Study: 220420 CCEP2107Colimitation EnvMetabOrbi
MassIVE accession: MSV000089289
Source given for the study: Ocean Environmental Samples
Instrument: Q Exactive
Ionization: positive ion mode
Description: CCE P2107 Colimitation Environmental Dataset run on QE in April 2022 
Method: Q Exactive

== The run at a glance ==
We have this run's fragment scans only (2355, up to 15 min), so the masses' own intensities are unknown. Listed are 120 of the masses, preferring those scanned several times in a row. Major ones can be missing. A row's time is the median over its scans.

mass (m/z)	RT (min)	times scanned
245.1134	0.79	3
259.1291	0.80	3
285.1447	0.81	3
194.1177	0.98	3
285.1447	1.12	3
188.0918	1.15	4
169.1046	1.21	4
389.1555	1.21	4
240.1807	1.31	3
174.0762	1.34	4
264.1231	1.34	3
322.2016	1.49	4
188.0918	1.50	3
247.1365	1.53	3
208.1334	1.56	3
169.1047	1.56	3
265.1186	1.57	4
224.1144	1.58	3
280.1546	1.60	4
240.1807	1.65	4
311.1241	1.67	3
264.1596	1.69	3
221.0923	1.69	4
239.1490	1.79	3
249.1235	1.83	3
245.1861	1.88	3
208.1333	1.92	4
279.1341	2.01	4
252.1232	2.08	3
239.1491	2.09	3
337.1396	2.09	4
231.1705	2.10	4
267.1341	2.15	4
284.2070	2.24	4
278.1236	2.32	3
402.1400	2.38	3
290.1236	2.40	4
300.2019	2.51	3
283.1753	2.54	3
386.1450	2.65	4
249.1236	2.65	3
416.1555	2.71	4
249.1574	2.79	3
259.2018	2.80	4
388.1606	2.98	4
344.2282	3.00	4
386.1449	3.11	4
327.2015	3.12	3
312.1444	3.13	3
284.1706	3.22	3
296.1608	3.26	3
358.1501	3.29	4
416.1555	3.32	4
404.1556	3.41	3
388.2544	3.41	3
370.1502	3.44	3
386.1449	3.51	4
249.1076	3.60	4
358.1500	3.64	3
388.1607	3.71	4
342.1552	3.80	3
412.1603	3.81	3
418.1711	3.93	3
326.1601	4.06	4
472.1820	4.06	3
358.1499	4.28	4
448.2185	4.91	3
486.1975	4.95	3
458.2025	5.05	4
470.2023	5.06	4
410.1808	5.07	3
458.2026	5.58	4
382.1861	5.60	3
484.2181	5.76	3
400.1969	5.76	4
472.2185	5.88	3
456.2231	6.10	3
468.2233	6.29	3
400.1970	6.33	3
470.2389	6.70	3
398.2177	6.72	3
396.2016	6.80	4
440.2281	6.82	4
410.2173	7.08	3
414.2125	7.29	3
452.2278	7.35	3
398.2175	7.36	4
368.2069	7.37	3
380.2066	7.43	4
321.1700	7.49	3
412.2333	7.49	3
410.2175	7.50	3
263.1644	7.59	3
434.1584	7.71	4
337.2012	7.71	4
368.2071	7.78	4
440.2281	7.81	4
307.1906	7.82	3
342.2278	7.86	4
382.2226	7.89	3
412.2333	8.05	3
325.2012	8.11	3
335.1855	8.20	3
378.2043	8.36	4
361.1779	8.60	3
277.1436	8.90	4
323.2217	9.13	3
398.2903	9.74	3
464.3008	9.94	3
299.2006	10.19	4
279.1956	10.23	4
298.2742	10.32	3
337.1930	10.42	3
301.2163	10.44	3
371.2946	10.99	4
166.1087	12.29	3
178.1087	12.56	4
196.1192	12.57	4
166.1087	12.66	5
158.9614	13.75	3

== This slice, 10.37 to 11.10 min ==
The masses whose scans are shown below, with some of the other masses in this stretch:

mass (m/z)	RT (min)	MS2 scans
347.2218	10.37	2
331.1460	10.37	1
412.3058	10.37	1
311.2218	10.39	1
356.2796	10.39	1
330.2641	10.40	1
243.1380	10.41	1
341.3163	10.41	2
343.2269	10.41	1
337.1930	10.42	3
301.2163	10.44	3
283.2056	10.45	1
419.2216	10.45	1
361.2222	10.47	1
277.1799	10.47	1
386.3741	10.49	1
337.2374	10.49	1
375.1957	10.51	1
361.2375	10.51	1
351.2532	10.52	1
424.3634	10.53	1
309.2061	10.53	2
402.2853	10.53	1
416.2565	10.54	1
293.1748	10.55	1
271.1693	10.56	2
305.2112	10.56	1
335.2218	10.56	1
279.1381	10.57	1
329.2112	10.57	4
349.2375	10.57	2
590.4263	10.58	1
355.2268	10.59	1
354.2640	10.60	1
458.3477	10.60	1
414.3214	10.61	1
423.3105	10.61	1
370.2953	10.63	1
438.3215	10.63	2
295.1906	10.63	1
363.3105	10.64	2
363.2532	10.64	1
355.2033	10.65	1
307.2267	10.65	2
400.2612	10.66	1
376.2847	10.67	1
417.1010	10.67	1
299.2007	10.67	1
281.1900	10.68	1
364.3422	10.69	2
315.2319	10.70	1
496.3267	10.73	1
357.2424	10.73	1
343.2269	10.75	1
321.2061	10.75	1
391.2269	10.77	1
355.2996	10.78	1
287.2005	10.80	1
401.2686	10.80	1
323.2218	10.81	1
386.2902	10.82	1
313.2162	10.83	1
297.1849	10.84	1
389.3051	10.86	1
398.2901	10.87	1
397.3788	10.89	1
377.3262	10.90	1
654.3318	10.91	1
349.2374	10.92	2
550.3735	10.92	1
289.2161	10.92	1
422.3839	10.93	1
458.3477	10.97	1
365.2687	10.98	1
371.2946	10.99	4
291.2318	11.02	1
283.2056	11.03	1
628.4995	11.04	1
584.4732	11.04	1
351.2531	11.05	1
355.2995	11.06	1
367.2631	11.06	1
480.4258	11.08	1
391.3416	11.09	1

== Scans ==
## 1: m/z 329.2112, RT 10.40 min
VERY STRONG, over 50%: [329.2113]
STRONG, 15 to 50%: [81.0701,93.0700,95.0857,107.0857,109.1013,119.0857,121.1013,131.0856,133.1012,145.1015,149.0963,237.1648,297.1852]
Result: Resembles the [M+H-H2O]+ spectrum of FA 20:5;O (m/z 301.2162); the precursor differs by +CO. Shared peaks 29, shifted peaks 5. That gives C21H29O3+. Treat the relationship as a lead only.
Peak assignments:
81.0701 = C6H9+
93.0700 = C7H9+
95.0857 = C7H11+
107.0857 = C8H11+
109.1013 = C8H13+
119.0857 = C9H11+
121.1013 = C9H13+
131.0856 = C10H11+
133.1012 = C10H13+
145.1015 = C11H13+
149.0963 = C10H13O+
237.1648 = C18H21+ (C3H8O3 lost)
329.2113 = C21H29O3+ (precursor)

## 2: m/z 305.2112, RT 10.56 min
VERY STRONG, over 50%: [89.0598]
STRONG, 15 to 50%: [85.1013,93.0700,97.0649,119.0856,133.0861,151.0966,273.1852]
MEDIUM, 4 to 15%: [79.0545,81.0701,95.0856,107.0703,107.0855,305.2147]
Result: C19H29O3+; most likely C19H28O3 as [M+H]+. No structure assigned.
Peak assignments:
79.0545 = C6H7+
81.0701 = C6H9+
85.1013 = C6H13+
93.0700 = C7H9+
95.0856 = C7H11+
97.0649 = C6H9O+
107.0703 = C4H11O3+
107.0855 = C8H11+
119.0856 = C9H11+
273.1852 = C18H25O2+ (CH4O lost)
305.2147 = C19H29O3+ (precursor)

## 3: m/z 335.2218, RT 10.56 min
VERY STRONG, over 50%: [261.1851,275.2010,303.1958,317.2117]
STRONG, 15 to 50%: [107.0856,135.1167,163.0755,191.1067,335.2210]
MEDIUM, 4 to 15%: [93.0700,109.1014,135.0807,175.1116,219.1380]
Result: Composition C20H31O4+; not identified further.
Peak assignments:
93.0700 = C7H9+
107.0856 = C8H11+
109.1014 = C8H13+
135.0807 = C9H11O+
135.1167 = C10H15+
163.0755 = C10H11O2+
175.1116 = C12H15O+
191.1067 = C12H15O2+
219.1380 = C14H19O2+
261.1851 = C17H25O2+ (C3H6O2 lost)
275.2010 = C18H27O2+ (C2H4O2 lost)
303.1958 = C19H27O3+ (CH4O lost)
317.2117 = C20H29O3+ (H2O lost)
335.2210 = C20H31O4+ (precursor)

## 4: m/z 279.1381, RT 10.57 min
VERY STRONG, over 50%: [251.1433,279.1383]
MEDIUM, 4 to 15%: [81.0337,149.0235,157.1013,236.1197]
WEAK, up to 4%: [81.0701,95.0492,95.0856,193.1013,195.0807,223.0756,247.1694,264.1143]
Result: Tentative composition C19H19O2+.
Peak assignments:
81.0337 = C5H5O+
157.1013 = C12H13+
251.1433 = C18H19O+ (CO lost)
279.1383 = C19H19O2+ (precursor)

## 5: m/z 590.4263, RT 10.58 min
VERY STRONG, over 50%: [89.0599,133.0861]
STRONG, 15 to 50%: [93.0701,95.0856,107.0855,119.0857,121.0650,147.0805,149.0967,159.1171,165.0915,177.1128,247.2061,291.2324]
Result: Tentatively CCCCCCCCCc1ccc(OCCOCCOCCOCCOCCOCCOCCOCCO)cc1 (C31H56O9, [M+NH4]+).
Peak assignments:
93.0701 = C7H9+
95.0856 = C7H11+
107.0855 = C8H11+
119.0857 = C9H11+
121.0650 = C8H9O+
147.0805 = C10H11O+
149.0967 = C10H13O+
159.1171 = C12H15+
165.0915 = C10H13O2+
247.2061 = C17H27O+
291.2324 = C19H31O2+
Chance of each structure for C31H56O9 [M+NH4]+:
69% CCCCCCCCCc1ccc(OCCOCCOCCOCCOCCOCCOCCOCCO)cc1
31% none of these

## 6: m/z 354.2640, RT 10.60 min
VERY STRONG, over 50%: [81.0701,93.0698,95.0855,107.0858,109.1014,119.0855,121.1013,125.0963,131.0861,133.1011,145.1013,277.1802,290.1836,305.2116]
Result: C20H36NO4+; most likely C20H32O4 as [M+NH4]+. No structure assigned.
Peak assignments:
81.0701 = C6H9+
93.0698 = C7H9+
95.0855 = C7H11+
107.0858 = C8H11+
109.1014 = C8H13+
119.0855 = C9H11+
121.1013 = C9H13+
125.0963 = C8H13O+
131.0861 = C10H11+
133.1011 = C10H13+
145.1013 = C11H13+
277.1802 = C17H25O3+
305.2116 = C19H29O3+

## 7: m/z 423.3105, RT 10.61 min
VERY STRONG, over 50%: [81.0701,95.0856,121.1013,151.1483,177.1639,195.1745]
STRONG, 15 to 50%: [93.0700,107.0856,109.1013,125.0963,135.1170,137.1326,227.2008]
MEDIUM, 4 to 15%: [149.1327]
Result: Composition C25H43O5+; not identified further.
Peak assignments:
81.0701 = C6H9+
93.0700 = C7H9+
95.0856 = C7H11+
107.0856 = C8H11+
109.1013 = C8H13+
121.1013 = C9H13+
125.0963 = C8H13O+
135.1170 = C10H15+
137.1326 = C10H17+
149.1327 = C11H17+
151.1483 = C11H19+
177.1639 = C13H21+
195.1745 = C13H23O+
227.2008 = C14H27O2+

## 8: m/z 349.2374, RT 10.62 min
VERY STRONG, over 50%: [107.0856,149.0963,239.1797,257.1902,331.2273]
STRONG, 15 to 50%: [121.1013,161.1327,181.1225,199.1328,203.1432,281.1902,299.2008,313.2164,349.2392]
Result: Composition C21H33O4+; not identified further.
Peak assignments:
107.0856 = C8H11+
121.1013 = C9H13+
149.0963 = C10H13O+
161.1327 = C12H17+
181.1225 = C11H17O2+
199.1328 = C11H19O3+
203.1432 = C14H19O+
239.1797 = C18H23+
257.1902 = C18H25O+ (C3H8O3 lost)
281.1902 = C20H25O+
299.2008 = C20H27O2+
313.2164 = C21H29O2+ (2 H2O lost)
331.2273 = C21H31O3+ (H2O lost)
349.2392 = C21H33O4+ (precursor)

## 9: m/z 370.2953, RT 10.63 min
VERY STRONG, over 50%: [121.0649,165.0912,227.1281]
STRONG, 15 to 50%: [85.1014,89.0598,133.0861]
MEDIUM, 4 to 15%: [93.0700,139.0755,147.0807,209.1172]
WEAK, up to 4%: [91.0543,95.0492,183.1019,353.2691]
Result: C21H40NO4+; most likely C21H36O4 as [M+NH4]+. No structure assigned. Class: Phenol ethers.
Peak assignments:
85.1014 = C6H13+
93.0700 = C7H9+
121.0649 = C8H9O+
139.0755 = C8H11O2+
147.0807 = C10H11O+
165.0912 = C10H13O2+
227.1281 = C12H19O4+
Chance of each structure for C21H36O4 [M+NH4]+:
29% CCCCCCC(C)(C)c1ccc(OCCOCCOCCO)cc1
71% none of these

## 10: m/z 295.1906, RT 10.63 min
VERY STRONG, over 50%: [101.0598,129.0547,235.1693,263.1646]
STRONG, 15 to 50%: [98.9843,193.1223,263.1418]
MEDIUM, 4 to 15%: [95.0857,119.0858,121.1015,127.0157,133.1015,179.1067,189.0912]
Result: C17H27O4+; most likely C17H26O4 as [M+H]+. No structure assigned.
Peak assignments:
95.0857 = C7H11+
101.0598 = C5H9O2+
119.0858 = C9H11+
121.1015 = C9H13+
129.0547 = C6H9O3+
133.1015 = C10H13+
179.1067 = C11H15O2+
193.1223 = C12H17O2+
235.1693 = C15H23O2+ (C2H4O2 lost)
263.1646 = C16H23O3+ (CH4O lost)

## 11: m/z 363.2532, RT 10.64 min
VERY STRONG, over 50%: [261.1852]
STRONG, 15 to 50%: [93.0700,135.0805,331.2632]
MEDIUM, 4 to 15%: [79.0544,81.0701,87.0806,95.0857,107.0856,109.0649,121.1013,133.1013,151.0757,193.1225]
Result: Composition C22H35O4+; not identified further.
Peak assignments:
79.0544 = C6H7+
81.0701 = C6H9+
87.0806 = C5H11O+
93.0700 = C7H9+
95.0857 = C7H11+
107.0856 = C8H11+
109.0649 = C7H9O+
121.1013 = C9H13+
133.1013 = C10H13+
135.0805 = C9H11O+
151.0757 = C9H11O2+
193.1225 = C12H17O2+
261.1852 = C17H25O2+

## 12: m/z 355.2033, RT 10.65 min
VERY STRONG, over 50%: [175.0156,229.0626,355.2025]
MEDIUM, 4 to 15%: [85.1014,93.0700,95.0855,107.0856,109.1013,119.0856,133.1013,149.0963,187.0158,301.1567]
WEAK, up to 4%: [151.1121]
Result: C19H32O4P+; most likely C19H31O4P as [M+H]+. No structure assigned. Class: Organic phosphoric acids and derivatives.
Peak assignments:
85.1014 = C6H13+
93.0700 = C7H9+
95.0855 = C7H11+
107.0856 = C8H11+
109.1013 = C8H13+
119.0856 = C9H11+
133.1013 = C10H13+
149.0963 = C10H13O+
175.0156 = C6H8O4P+
187.0158 = C7H8O4P+
229.0626 = C10H14O4P+
301.1567 = C15H26O4P+ (C4H6 lost)
355.2025 = C19H32O4P+ (precursor)

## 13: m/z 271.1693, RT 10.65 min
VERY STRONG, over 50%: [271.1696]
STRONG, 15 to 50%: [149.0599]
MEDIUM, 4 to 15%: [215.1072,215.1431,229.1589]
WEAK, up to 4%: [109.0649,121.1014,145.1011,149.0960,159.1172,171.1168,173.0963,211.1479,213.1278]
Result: Composition C18H23O2+; not identified further.
Peak assignments:
109.0649 = C7H9O+
121.1014 = C9H13+
145.1011 = C11H13+
149.0599 = C9H9O2+
149.0960 = C10H13O+
159.1172 = C12H15+
171.1168 = C13H15+
173.0963 = C12H13O+ (C6H10O lost)
211.1479 = C16H19+ (C2H4O2 lost)
213.1278 = C15H17O+ (C3H6O lost)
215.1072 = C14H15O2+ (C4H8 lost)
215.1431 = C15H19O+ (C3H4O lost)
229.1589 = C16H21O+ (C2H2O lost)
271.1696 = C18H23O2+ (precursor)

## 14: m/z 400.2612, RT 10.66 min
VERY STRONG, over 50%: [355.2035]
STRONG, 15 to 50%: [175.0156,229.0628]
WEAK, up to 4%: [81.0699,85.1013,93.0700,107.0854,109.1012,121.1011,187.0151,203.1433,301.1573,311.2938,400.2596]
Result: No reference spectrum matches. Candidate ion formulas, none certain: C21H39NO4P+ 0.87. Under C21H39NO4P+: assigned product ions: 355.2035 C19H32O4P+, 229.0628 C10H14O4P+, 175.0156 C6H8O4P+. Neutral losses: C2H7N to 355.2035.

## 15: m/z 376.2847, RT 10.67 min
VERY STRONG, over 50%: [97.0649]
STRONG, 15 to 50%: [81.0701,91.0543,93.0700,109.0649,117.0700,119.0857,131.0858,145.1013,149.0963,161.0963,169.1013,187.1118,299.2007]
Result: Composition C23H38NO3+; not identified further.
Peak assignments:
81.0701 = C6H9+
91.0543 = C7H7+
93.0700 = C7H9+
97.0649 = C6H9O+
109.0649 = C7H9O+
117.0700 = C9H9+
119.0857 = C9H11+
131.0858 = C10H11+
145.1013 = C11H13+
149.0963 = C10H13O+
161.0963 = C11H13O+
169.1013 = C13H13+
187.1118 = C13H15O+
299.2007 = C20H27O2+

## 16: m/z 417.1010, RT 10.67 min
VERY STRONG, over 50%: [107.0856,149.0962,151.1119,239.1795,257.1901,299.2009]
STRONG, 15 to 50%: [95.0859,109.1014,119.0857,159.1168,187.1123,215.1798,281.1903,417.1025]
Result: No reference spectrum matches. No confident formula. Fragments with one fitting formula: 159.1168 C12H15+, 151.1119 C10H15O+, 149.0962 C10H13O+, 119.0857 C9H11+, 109.1014 C8H13+, 107.0856 C8H11+, 95.0859 C7H11+.

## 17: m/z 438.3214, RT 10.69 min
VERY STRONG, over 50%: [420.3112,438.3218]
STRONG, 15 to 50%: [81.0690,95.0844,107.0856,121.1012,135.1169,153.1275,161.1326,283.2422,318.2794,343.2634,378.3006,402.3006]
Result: Composition C25H44NO5+; not identified further.
Peak assignments:
81.0690 = C6H9+
107.0856 = C8H11+
121.1012 = C9H13+
135.1169 = C10H15+
153.1275 = C10H17O+
161.1326 = C12H17+
318.2794 = C21H36NO+
343.2634 = C23H35O2+
378.3006 = C23H40NO3+ (C2H4O2 lost)
402.3006 = C25H40NO3+ (2 H2O lost)
420.3112 = C25H42NO4+ (H2O lost)
438.3218 = C25H44NO5+ (precursor)

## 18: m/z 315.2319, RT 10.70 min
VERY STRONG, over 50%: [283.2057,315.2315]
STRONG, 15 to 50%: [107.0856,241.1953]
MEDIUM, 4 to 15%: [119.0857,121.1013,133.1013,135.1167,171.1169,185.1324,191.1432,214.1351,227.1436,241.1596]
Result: Composition C21H31O2+; not identified further.
Peak assignments:
107.0856 = C8H11+
119.0857 = C9H11+
121.1013 = C9H13+
133.1013 = C10H13+
135.1167 = C10H15+
171.1169 = C13H15+
185.1324 = C14H17+
191.1432 = C13H19O+
227.1436 = C16H19O+ (C5H12O lost)
241.1596 = C17H21O+ (C4H10O lost)
241.1953 = C18H25+ (C3H6O2 lost)
283.2057 = C20H27O+ (CH4O lost)
315.2315 = C21H31O2+ (precursor)

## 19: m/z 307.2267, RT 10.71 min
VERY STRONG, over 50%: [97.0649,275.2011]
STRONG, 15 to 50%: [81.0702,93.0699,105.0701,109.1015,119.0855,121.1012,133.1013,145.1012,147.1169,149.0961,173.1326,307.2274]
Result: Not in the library, but it fragments like 8-[3-oxo-2-[(E)-pent-2-enyl]cyclopenten-1-yl]octanoic acid (CCC=CCC1=C(CCCCCCCC(=O)O)CCC1=O) offset by +14.0157 = +CH2. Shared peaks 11, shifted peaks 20. Ion C19H31O3+, neutral C19H30O3. Suggests one more CH2 (methylated form or homolog). The formula is firmer than the structure.
Peak assignments:
81.0702 = C6H9+
93.0699 = C7H9+
97.0649 = C6H9O+
105.0701 = C8H9+
109.1015 = C8H13+
119.0855 = C9H11+
121.1012 = C9H13+
133.1013 = C10H13+
145.1012 = C11H13+
147.1169 = C11H15+
149.0961 = C10H13O+
173.1326 = C13H17+
275.2011 = C18H27O2+ (CH4O lost)
307.2274 = C19H31O3+ (precursor)

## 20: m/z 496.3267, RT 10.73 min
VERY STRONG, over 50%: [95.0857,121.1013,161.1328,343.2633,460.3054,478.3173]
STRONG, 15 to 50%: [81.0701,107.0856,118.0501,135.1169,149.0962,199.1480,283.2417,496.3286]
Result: Composition C27H46NO7+; not identified further.
Peak assignments:
81.0701 = C6H9+
95.0857 = C7H11+
107.0856 = C8H11+
118.0501 = C4H8NO3+
121.1013 = C9H13+
135.1169 = C10H15+
149.0962 = C10H13O+
161.1328 = C12H17+
199.1480 = C15H19+
283.2417 = C21H31+
343.2633 = C23H35O2+
460.3054 = C27H42NO5+ (2 H2O lost)
478.3173 = C27H44NO6+ (H2O lost)
496.3286 = C27H46NO7+ (precursor)

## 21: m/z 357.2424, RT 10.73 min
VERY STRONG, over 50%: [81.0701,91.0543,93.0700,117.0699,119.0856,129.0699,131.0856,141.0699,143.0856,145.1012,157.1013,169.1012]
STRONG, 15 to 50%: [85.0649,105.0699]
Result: Composition C23H33O3+; not identified further.
Peak assignments:
81.0701 = C6H9+
85.0649 = C5H9O+
91.0543 = C7H7+
93.0700 = C7H9+
105.0699 = C8H9+
117.0699 = C9H9+
119.0856 = C9H11+
129.0699 = C10H9+
131.0856 = C10H11+
141.0699 = C11H9+
143.0856 = C11H11+
145.1012 = C11H13+
157.1013 = C12H13+
169.1012 = C13H13+

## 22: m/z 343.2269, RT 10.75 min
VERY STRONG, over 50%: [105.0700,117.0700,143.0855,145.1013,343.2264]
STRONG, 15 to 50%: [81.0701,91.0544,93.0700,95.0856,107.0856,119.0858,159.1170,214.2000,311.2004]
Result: Composition C22H31O3+; not identified further.
Peak assignments:
81.0701 = C6H9+
91.0544 = C7H7+
93.0700 = C7H9+
95.0856 = C7H11+
105.0700 = C8H9+
107.0856 = C8H11+
117.0700 = C9H9+
119.0858 = C9H11+
143.0855 = C11H11+
145.1013 = C11H13+
159.1170 = C12H15+
311.2004 = C21H27O2+ (CH4O lost)
343.2264 = C22H31O3+ (precursor)

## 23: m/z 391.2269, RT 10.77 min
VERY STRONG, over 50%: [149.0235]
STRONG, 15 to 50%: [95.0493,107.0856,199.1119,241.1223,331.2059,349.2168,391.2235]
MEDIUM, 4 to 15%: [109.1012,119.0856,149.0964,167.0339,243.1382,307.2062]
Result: Tentative composition C26H31O3+.
Peak assignments:
95.0493 = C6H7O+
107.0856 = C8H11+
109.1012 = C8H13+
119.0856 = C9H11+
149.0235 = C8H5O3+
149.0964 = C10H13O+
199.1119 = C14H15O+
241.1223 = C16H17O2+
243.1382 = C16H19O2+
307.2062 = C22H27O+ (C4H4O2 lost)
331.2059 = C24H27O+ (C2H4O2 lost)
349.2168 = C24H29O2+ (C2H2O lost)
391.2235 = C26H31O3+ (precursor)

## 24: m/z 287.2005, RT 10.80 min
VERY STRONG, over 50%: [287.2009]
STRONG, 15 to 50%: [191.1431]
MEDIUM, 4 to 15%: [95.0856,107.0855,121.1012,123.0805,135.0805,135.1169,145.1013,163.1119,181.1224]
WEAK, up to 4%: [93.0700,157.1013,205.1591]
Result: Composition C19H27O2+; not identified further.
Peak assignments:
93.0700 = C7H9+
95.0856 = C7H11+
107.0855 = C8H11+
121.1012 = C9H13+
123.0805 = C8H11O+
135.0805 = C9H11O+
135.1169 = C10H15+
145.1013 = C11H13+
157.1013 = C12H13+
163.1119 = C11H15O+
181.1224 = C11H17O2+
191.1431 = C13H19O+ (C6H8O lost)
205.1591 = C14H21O+ (C5H6O lost)
287.2009 = C19H27O2+ (precursor)

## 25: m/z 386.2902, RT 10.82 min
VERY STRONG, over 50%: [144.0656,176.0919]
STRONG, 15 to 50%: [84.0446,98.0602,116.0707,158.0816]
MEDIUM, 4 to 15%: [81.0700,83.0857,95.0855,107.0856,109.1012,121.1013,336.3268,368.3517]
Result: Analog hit: aminoadipic-acid-C14:0 | CCCCCCCCCCCCCC(=O)NC(CCCC(=O)O)C(=O)O | [M+H]+ | delta +14.0157 | +CH2. (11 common, 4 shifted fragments) Ion C21H40NO5+, neutral C21H39NO5. Likely change: one more CH2 (methylated form or homolog). The link is tentative.
Peak assignments:
81.0700 = C6H9+
83.0857 = C6H11+
84.0446 = C4H6NO+
95.0855 = C7H11+
98.0602 = C5H8NO+
109.1012 = C8H13+
116.0707 = C5H10NO2+
144.0656 = C6H10NO3+
158.0816 = C7H12NO3+
176.0919 = C7H14NO4+

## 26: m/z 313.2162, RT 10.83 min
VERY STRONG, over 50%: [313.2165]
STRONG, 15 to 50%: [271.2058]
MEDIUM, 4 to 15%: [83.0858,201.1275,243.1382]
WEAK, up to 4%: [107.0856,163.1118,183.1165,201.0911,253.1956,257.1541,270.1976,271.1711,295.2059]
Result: Composition C21H29O2+; not identified further.
Peak assignments:
83.0858 = C6H11+
107.0856 = C8H11+
163.1118 = C11H15O+
183.1165 = C14H15+
201.0911 = C13H13O2+
201.1275 = C14H17O+
243.1382 = C16H19O2+ (C5H10 lost)
253.1956 = C19H25+ (C2H4O2 lost)
257.1541 = C17H21O2+ (C4H8 lost)
270.1976 = C19H26O+•
271.2058 = C19H27O+ (C2H2O lost)
295.2059 = C21H27O+ (H2O lost)
313.2165 = C21H29O2+ (precursor)

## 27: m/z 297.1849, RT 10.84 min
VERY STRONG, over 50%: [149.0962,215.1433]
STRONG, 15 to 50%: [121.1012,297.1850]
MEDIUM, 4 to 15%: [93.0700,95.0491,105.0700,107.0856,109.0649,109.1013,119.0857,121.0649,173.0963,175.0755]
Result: Composition C20H25O2+; not identified further.
Peak assignments:
93.0700 = C7H9+
95.0491 = C6H7O+
105.0700 = C8H9+
107.0856 = C8H11+
109.0649 = C7H9O+
109.1013 = C8H13+
119.0857 = C9H11+
121.0649 = C8H9O+
121.1012 = C9H13+
149.0962 = C10H13O+
173.0963 = C12H13O+
175.0755 = C11H11O2+
215.1433 = C15H19O+ (C5H6O lost)
297.1850 = C20H25O2+ (precursor)

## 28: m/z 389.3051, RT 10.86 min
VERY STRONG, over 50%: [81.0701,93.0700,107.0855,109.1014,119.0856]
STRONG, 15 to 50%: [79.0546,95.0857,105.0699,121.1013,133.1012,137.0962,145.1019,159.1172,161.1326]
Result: C25H41O3+; most likely C25H40O3 as [M+H]+. No structure assigned.
Peak assignments:
79.0546 = C6H7+
81.0701 = C6H9+
93.0700 = C7H9+
95.0857 = C7H11+
105.0699 = C8H9+
107.0855 = C8H11+
109.1014 = C8H13+
119.0856 = C9H11+
121.1013 = C9H13+
133.1012 = C10H13+
137.0962 = C9H13O+
145.1019 = C11H13+
159.1172 = C12H15+
161.1326 = C12H17+

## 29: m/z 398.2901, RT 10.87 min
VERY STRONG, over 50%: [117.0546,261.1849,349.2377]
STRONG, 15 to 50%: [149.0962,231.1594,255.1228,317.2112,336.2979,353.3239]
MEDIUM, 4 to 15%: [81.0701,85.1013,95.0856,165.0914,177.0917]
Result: C22H40NO5+; most likely C22H36O5 as [M+NH4]+. No structure assigned.
Peak assignments:
81.0701 = C6H9+
85.1013 = C6H13+
95.0856 = C7H11+
117.0546 = C5H9O3+
149.0962 = C10H13O+
165.0914 = C10H13O2+
177.0917 = C11H13O2+
231.1594 = C12H23O4+
255.1228 = C13H19O5+
317.2112 = C20H29O3+
349.2377 = C21H33O4+

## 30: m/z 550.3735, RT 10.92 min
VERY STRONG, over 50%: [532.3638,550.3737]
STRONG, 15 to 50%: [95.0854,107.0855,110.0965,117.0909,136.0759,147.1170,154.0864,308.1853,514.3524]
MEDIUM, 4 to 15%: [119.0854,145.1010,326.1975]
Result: Tentative composition C31H52NO7+.
Peak assignments:
95.0854 = C7H11+
107.0855 = C8H11+
110.0965 = C7H12N+
117.0909 = C6H13O2+
119.0854 = C9H11+
136.0759 = C8H10NO+
145.1010 = C11H13+
147.1170 = C11H15+
154.0864 = C8H12NO2+
308.1853 = C17H26NO4+
326.1975 = C17H28NO5+
514.3524 = C31H48NO5+ (2 H2O lost)
532.3638 = C31H50NO6+ (H2O lost)
550.3737 = C31H52NO7+ (precursor)

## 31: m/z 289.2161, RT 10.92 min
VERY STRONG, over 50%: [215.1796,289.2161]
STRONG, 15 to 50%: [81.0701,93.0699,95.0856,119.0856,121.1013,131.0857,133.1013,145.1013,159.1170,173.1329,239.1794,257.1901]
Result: Composition C19H29O2+; not identified further.
Peak assignments:
81.0701 = C6H9+
93.0699 = C7H9+
95.0856 = C7H11+
119.0856 = C9H11+
121.1013 = C9H13+
131.0857 = C10H11+
133.1013 = C10H13+
145.1013 = C11H13+
159.1170 = C12H15+
173.1329 = C13H17+
215.1796 = C16H23+ (C3H6O2 lost)
239.1794 = C18H23+
257.1901 = C18H25O+ (CH4O lost)
289.2161 = C19H29O2+ (precursor)

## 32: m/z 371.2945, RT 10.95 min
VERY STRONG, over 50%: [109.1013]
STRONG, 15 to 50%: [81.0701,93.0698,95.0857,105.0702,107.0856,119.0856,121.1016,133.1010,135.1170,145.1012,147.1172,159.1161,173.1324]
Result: Composition C25H39O2+; not identified further.
Peak assignments:
81.0701 = C6H9+
93.0698 = C7H9+
95.0857 = C7H11+
105.0702 = C8H9+
107.0856 = C8H11+
109.1013 = C8H13+
119.0856 = C9H11+
121.1016 = C9H13+
133.1010 = C10H13+
135.1170 = C10H15+
145.1012 = C11H13+
147.1172 = C11H15+
159.1161 = C12H15+
173.1324 = C13H17+

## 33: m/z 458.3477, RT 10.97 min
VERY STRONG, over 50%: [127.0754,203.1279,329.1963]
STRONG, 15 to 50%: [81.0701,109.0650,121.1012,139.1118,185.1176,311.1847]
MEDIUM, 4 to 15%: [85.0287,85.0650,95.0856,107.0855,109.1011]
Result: C25H48NO6+; most likely C25H44O6 as [M+NH4]+. No structure assigned.
Peak assignments:
81.0701 = C6H9+
85.0287 = C4H5O2+
85.0650 = C5H9O+
95.0856 = C7H11+
107.0855 = C8H11+
109.0650 = C7H9O+
109.1011 = C8H13+
121.1012 = C9H13+
127.0754 = C7H11O2+
139.1118 = C9H15O+
185.1176 = C10H17O3+
203.1279 = C10H19O4+
329.1963 = C17H29O6+

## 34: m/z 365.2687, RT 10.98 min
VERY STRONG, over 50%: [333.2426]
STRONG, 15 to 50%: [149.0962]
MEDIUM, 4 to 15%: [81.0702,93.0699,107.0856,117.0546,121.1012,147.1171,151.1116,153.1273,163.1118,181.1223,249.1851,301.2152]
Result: Composition C22H37O4+; not identified further.
Peak assignments:
81.0702 = C6H9+
93.0699 = C7H9+
107.0856 = C8H11+
117.0546 = C5H9O3+
121.1012 = C9H13+
147.1171 = C11H15+
149.0962 = C10H13O+
151.1116 = C10H15O+
153.1273 = C10H17O+
163.1118 = C11H15O+
181.1223 = C11H17O2+
249.1851 = C16H25O2+
333.2426 = C21H33O3+ (CH4O lost)

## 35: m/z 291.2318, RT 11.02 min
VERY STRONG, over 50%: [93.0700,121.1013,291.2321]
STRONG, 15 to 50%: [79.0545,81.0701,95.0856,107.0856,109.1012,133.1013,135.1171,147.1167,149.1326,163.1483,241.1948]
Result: Composition C19H31O2+; not identified further.
Peak assignments:
79.0545 = C6H7+
81.0701 = C6H9+
93.0700 = C7H9+
95.0856 = C7H11+
107.0856 = C8H11+
109.1012 = C8H13+
121.1013 = C9H13+
133.1013 = C10H13+
135.1171 = C10H15+
147.1167 = C11H15+
149.1326 = C11H17+
163.1483 = C12H19+
241.1948 = C18H25+
291.2321 = C19H31O2+ (precursor)

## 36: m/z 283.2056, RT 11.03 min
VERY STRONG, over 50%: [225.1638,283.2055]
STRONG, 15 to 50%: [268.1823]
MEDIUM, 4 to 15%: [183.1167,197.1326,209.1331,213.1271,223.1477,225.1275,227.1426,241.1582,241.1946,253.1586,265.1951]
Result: Composition C20H27O+; not identified further.
Peak assignments:
183.1167 = C14H15+
197.1326 = C15H17+ (C5H10O lost)
209.1331 = C16H17+ (C4H10O lost)
213.1271 = C15H17O+ (C5H10 lost)
223.1477 = C17H19+ (C3H8O lost)
225.1275 = C16H17O+ (C4H10 lost)
225.1638 = C17H21+ (C3H6O lost)
227.1426 = C16H19O+ (C4H8 lost)
241.1582 = C17H21O+ (C3H6 lost)
241.1946 = C18H25+ (C2H2O lost)
253.1586 = C18H21O+ (C2H6 lost)
265.1951 = C20H25+ (H2O lost)
268.1823 = C19H24O+•
283.2055 = C20H27O+ (precursor)

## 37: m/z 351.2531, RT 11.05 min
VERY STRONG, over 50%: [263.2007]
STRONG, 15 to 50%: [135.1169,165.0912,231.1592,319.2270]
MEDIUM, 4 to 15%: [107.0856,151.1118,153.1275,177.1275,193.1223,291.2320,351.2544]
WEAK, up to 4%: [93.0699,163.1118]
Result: C21H35O4+; most likely C21H34O4 as [M+H]+. No structure assigned.
Peak assignments:
107.0856 = C8H11+
135.1169 = C10H15+
151.1118 = C10H15O+
153.1275 = C10H17O+
165.0912 = C10H13O2+
177.1275 = C12H17O+
193.1223 = C12H17O2+
231.1592 = C12H23O4+
263.2007 = C17H27O2+ (C4H8O2 lost)
291.2320 = C19H31O2+ (C2H4O2 lost)
319.2270 = C20H31O3+ (CH4O lost)
351.2544 = C21H35O4+ (precursor)

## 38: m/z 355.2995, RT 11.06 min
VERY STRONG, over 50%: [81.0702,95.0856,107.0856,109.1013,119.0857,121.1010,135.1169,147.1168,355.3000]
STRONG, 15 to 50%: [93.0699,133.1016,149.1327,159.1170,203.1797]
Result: Composition C25H39O+; not identified further.
Peak assignments:
81.0702 = C6H9+
93.0699 = C7H9+
95.0856 = C7H11+
107.0856 = C8H11+
109.1013 = C8H13+
119.0857 = C9H11+
121.1010 = C9H13+
133.1016 = C10H13+
135.1169 = C10H15+
147.1168 = C11H15+
149.1327 = C11H17+
159.1170 = C12H15+
203.1797 = C15H23+
355.3000 = C25H39O+ (precursor)

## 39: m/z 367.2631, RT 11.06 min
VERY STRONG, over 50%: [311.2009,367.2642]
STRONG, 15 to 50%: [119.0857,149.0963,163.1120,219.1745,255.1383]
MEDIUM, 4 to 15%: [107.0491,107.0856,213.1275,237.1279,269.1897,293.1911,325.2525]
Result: Composition C25H35O2+; not identified further.
Peak assignments:
107.0491 = C7H7O+
107.0856 = C8H11+
119.0857 = C9H11+
149.0963 = C10H13O+
163.1120 = C11H15O+
213.1275 = C15H17O+
219.1745 = C15H23O+
237.1279 = C17H17O+
255.1383 = C17H19O2+
269.1897 = C19H25O+ (C6H10O lost)
293.1911 = C21H25O+ (C4H10O lost)
311.2009 = C21H27O2+ (C4H8 lost)
325.2525 = C23H33O+ (C2H2O lost)
367.2642 = C25H35O2+ (precursor)

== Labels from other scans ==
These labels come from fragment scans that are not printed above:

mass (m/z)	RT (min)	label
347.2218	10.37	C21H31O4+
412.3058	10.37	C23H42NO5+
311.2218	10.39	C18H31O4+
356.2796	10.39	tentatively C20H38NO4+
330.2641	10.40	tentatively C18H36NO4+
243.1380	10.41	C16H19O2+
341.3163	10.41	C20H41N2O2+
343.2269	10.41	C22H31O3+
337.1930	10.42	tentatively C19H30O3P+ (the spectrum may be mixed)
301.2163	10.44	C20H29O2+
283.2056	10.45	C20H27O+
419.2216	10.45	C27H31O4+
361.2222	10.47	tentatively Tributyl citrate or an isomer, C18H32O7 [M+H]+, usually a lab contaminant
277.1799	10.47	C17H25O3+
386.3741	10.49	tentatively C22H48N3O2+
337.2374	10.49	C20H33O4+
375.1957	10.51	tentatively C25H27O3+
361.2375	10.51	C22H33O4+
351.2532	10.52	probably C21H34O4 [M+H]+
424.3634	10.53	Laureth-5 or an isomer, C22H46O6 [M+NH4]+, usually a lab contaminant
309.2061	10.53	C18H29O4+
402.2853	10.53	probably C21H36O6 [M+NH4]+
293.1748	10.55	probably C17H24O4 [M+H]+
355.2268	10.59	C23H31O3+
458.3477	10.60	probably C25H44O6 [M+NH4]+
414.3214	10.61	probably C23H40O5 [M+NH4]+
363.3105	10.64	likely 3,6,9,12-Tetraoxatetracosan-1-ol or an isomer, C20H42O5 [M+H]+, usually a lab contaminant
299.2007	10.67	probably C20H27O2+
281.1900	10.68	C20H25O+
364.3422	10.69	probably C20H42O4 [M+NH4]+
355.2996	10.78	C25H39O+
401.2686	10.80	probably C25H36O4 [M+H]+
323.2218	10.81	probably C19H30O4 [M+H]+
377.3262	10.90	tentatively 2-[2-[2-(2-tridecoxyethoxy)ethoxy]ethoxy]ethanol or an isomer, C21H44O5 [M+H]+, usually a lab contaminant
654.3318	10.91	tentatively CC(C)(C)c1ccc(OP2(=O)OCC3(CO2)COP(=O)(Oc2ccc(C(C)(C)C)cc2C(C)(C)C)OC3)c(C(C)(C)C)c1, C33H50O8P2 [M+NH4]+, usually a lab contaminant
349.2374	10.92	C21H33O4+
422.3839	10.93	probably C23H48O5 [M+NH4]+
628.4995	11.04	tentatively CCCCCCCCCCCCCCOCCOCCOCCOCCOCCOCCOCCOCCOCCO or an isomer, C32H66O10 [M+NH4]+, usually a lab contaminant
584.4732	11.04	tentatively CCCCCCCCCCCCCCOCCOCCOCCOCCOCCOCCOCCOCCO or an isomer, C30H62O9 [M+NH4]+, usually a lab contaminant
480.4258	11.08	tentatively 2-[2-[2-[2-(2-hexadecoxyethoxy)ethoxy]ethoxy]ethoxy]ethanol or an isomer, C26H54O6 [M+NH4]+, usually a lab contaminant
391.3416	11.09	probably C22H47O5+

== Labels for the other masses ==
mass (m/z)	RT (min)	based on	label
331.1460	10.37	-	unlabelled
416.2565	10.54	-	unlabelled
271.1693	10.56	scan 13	C18H23O2+
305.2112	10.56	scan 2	probably C19H28O3 [M+H]+
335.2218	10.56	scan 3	C20H31O4+
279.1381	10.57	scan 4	tentatively C19H19O2+
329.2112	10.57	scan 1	C21H29O3+
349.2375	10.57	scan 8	C21H33O4+
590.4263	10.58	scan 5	tentatively CCCCCCCCCc1ccc(OCCOCCOCCOCCOCCOCCOCCOCCO)cc1, C31H56O9 [M+NH4]+, usually a lab contaminant
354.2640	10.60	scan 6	probably C20H32O4 [M+NH4]+
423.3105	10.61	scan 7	C25H43O5+
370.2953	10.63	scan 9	probably C21H36O4 [M+NH4]+
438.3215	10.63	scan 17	C25H44NO5+
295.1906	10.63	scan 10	probably C17H26O4 [M+H]+
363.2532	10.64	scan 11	C22H35O4+
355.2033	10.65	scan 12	probably C19H31O4P [M+H]+
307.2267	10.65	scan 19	C19H31O3+
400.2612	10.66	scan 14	unlabelled
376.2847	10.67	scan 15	C23H38NO3+
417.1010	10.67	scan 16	unlabelled
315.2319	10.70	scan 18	C21H31O2+
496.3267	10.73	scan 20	C27H46NO7+
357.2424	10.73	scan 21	C23H33O3+
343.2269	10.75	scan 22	C22H31O3+
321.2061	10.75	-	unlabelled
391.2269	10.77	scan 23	tentatively C26H31O3+
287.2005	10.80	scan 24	C19H27O2+
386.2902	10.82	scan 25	probably C21H39NO5 [M+H]+
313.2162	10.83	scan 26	C21H29O2+
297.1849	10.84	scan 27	C20H25O2+
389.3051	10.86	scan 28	probably C25H40O3 [M+H]+
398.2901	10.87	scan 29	probably C22H36O5 [M+NH4]+
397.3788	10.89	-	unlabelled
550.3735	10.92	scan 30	tentatively C31H52NO7+
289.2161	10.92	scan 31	C19H29O2+
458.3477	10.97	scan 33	probably C25H44O6 [M+NH4]+
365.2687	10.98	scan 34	C22H37O4+
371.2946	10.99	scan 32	C25H39O2+
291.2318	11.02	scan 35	C19H31O2+
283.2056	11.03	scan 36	C20H27O+
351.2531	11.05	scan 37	probably C21H34O4 [M+H]+
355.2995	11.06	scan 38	C25H39O+
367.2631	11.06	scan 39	C25H35O2+